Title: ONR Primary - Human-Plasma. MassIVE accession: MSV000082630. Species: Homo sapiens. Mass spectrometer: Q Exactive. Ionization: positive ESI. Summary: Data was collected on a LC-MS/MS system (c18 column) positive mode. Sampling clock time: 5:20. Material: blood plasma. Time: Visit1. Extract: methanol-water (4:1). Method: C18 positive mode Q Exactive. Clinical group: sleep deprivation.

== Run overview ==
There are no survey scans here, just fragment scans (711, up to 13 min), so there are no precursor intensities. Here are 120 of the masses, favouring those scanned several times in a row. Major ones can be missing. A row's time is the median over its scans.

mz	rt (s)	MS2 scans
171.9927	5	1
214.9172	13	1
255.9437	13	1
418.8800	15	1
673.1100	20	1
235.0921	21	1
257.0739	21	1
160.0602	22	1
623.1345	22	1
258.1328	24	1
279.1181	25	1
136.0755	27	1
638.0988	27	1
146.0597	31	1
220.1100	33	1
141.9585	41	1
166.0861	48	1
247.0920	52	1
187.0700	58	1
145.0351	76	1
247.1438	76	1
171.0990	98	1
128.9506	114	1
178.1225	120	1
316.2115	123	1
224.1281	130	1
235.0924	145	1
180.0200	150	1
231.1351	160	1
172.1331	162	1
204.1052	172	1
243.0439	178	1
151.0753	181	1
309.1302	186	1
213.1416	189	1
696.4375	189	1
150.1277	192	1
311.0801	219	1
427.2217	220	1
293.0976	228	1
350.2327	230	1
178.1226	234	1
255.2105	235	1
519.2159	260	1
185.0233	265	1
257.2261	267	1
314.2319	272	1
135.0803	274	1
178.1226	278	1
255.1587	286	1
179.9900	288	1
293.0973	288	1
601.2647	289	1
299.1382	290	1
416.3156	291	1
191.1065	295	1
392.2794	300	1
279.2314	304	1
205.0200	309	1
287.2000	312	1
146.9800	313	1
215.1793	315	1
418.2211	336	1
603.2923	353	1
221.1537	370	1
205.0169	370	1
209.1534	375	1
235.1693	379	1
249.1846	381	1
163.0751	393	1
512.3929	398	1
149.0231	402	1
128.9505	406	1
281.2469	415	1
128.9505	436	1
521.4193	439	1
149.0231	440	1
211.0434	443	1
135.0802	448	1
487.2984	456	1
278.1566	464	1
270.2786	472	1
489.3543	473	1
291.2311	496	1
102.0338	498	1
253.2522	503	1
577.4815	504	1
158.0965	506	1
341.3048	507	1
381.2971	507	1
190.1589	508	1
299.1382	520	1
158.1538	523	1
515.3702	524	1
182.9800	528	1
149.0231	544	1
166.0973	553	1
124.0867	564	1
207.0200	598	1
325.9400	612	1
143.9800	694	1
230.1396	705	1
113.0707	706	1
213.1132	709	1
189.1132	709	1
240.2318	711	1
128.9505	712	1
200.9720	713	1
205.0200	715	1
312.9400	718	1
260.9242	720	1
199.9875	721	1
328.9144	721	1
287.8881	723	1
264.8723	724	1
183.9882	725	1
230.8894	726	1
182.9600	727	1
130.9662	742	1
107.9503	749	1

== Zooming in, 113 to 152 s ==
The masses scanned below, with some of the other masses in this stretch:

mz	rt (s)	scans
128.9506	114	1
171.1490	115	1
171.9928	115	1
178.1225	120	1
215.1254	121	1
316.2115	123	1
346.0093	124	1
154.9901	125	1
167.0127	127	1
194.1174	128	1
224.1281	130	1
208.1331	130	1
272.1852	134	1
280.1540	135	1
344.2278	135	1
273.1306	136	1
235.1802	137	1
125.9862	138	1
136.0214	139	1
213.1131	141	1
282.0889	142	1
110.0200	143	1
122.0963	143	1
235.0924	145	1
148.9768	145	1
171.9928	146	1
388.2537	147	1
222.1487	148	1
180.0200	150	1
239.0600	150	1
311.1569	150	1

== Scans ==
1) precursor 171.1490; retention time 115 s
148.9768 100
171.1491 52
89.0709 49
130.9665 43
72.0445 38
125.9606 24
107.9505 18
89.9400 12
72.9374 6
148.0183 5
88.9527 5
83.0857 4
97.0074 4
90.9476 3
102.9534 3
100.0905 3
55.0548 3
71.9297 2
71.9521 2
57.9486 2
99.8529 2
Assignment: Tentative composition C9H19N2O+. Some main peaks are unassigned, so the spectrum may be mixed.

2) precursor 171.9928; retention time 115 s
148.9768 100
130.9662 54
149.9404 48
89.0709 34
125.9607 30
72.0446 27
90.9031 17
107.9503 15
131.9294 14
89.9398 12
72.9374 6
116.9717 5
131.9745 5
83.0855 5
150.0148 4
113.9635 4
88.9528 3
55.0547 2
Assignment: Reads as inorganic or metal-containing ion.

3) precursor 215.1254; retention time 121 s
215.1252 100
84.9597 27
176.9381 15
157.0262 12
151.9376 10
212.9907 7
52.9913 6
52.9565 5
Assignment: Reads as inorganic or metal-containing ion. This scan alone may not settle the call.

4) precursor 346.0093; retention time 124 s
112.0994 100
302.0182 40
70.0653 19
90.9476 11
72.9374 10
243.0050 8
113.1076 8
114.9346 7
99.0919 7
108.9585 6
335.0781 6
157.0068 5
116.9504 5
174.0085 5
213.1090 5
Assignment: By mass alone: 113.1076 C6H13N2+, 99.0919 C5H11N2+, 70.0653 C4H8N+. No confident formula. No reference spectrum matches.

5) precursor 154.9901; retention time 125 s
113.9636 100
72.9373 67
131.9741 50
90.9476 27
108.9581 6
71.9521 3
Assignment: Reads as inorganic or metal-containing ion.

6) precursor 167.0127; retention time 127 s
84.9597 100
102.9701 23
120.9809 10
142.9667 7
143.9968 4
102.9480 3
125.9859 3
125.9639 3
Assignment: Reads as inorganic or metal-containing ion.

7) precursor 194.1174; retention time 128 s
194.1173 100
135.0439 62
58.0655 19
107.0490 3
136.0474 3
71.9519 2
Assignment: Losses from the precursor: C3H9N to 135.0439. [M]+ of C11H16NO2; a weak lead is (4-carboxyphenyl)methyl-trimethylazanium, C[N+](C)(C)Cc1ccc(C(=O)O)cc1 or something close to it.
Possible structures for C11H16NO2 [M]+ (probability): (4-carboxyphenyl)methyl-trimethylazanium, C[N+](C)(C)Cc1ccc(C(=O)O)cc1: 0.40 | (3-carboxyphenyl)methyl-trimethylazanium, C[N+](C)(C)Cc1cccc(C(=O)O)c1: 0.06 | none of these: 0.54

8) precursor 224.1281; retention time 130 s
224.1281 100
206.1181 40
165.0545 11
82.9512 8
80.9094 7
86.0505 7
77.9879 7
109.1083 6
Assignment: Losses from the precursor: H2O to 206.1181, C3H9N to 165.0545. Tentative composition C12H18NO3+.

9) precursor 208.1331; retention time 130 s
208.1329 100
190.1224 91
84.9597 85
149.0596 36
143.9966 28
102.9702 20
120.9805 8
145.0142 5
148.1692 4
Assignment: Losses from the precursor: H2O to 190.1224, C3H9N to 149.0596. Ion formula C12H18NO2+; adduct and structure open. This scan alone may not settle the call.

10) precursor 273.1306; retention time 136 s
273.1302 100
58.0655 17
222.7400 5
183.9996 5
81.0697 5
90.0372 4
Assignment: Reads as inorganic or metal-containing ion. This scan alone may not settle the call.

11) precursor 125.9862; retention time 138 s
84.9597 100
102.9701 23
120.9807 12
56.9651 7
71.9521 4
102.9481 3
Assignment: Reads as calcium adduct ion (CaC3H4NO2+).

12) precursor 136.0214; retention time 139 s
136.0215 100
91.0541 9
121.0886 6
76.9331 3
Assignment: Tentative composition C7H6NS+.

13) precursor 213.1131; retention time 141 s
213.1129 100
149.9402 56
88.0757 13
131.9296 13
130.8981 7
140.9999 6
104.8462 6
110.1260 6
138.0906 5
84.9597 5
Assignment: Reads as inorganic or metal-containing ion. This scan alone may not settle the call.

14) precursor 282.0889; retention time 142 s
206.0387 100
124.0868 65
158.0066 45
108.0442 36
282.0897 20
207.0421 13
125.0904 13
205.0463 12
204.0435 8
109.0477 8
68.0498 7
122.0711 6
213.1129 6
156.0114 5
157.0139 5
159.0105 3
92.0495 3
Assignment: By mass alone: 124.0868 C6H10N3+, 122.0711 C6H8N3+, 108.0442 C6H6NO+, 68.0498 C4H6N+. No confident formula. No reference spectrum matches.

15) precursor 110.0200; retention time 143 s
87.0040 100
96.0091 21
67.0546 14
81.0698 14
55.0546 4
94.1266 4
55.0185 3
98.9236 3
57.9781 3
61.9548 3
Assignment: Reads as inorganic or metal-containing ion. This scan alone may not settle the call.

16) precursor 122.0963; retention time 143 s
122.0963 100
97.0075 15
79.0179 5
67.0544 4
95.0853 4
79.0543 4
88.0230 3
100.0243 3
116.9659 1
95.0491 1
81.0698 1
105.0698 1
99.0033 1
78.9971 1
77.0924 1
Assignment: Losses from the precursor: HCN to 95.0853. Assigned product ions: 105.0698 C8H9+, 95.0853 C7H11+, 81.0698 C6H9+, 79.0543 C6H7+, 67.0544 C5H7+. Ion formula C8H12N+; adduct and structure open.

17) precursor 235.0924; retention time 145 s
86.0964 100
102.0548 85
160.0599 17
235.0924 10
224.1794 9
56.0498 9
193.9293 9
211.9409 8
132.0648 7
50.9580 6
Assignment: Losses from the precursor: C2H5NO2 to 160.0599. Peaks explained: 160.0599 C6H10NO4+, 102.0548 C4H8NO2+, 86.0964 C5H12N+, 56.0498 C3H6N+. Tentatively Ethylenediaminetriacetic acid, O=C(O)CNCCN(CC(=O)O)CC(=O)O (C8H14N2O6, [M+H]+).
Possible structures for C8H14N2O6 [M+H]+ (probability): Ethylenediaminetriacetic acid, O=C(O)CNCCN(CC(=O)O)CC(=O)O: 0.65 | none of these: 0.35

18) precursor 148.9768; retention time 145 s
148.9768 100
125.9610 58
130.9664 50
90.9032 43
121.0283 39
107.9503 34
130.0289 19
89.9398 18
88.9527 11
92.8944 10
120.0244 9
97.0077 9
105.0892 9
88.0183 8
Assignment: Reads as inorganic or metal-containing ion.

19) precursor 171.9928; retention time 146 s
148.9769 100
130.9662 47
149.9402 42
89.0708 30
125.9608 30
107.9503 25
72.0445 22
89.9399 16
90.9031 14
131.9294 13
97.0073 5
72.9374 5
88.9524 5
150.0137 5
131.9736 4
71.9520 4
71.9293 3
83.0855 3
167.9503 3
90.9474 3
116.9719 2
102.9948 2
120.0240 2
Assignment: Reads as inorganic or metal-containing ion.

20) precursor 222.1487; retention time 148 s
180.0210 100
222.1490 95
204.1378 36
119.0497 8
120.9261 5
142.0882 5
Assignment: Losses from the precursor: H2O to 204.1378. Ion formula C13H20NO2+; adduct and structure open. This scan alone may not settle the call.

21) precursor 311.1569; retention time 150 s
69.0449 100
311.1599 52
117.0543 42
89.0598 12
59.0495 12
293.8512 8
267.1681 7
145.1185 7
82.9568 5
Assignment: By mass alone: 117.0543 C5H9O3+, 89.0598 C4H9O2+, 69.0449 C3H5N2+, 59.0495 C3H7O+. No confident formula. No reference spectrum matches.

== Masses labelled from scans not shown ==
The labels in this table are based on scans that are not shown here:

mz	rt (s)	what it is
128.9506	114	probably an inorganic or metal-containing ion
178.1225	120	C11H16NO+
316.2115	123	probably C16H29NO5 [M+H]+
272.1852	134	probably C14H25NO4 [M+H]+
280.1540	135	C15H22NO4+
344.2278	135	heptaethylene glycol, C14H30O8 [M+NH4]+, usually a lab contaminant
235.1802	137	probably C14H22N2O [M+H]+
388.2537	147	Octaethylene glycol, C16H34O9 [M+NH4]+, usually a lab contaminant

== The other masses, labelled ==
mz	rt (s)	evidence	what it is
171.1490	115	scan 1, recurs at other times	tentatively C9H19N2O+ (the spectrum may be mixed) (perhaps background, or a peak's tail)
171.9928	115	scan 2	probably an inorganic or metal-containing ion
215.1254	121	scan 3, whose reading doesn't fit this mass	not assigned
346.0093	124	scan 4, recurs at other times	not assigned (perhaps background, or a peak's tail)
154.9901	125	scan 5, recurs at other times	probably an inorganic or metal-containing ion (perhaps background, or a peak's tail)
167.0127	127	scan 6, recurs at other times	probably an inorganic or metal-containing ion (perhaps background, or a peak's tail)
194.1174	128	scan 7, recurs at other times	tentatively (4-carboxyphenyl)methyl-trimethylazanium or an isomer, C11H16NO2 [M]+, usually a lab contaminant (perhaps background, or a peak's tail)
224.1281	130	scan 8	tentatively C12H18NO3+
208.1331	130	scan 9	probably C12H18NO2+
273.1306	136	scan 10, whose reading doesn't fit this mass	not assigned
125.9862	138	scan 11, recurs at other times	probably a calcium adduct ion (perhaps background, or a peak's tail)
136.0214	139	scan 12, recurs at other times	tentatively C7H6NS+ (perhaps background, or a peak's tail)
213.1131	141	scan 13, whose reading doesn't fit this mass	not assigned
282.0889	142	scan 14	not assigned
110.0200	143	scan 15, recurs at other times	probably an inorganic or metal-containing ion (perhaps background, or a peak's tail)
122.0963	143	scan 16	probably C8H12N+
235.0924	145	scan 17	tentatively Ethylenediaminetriacetic acid, C8H14N2O6 [M+H]+
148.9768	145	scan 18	probably an inorganic or metal-containing ion
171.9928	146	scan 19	probably an inorganic or metal-containing ion
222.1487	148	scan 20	probably C13H20NO2+
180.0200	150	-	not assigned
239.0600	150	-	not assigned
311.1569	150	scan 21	not assigned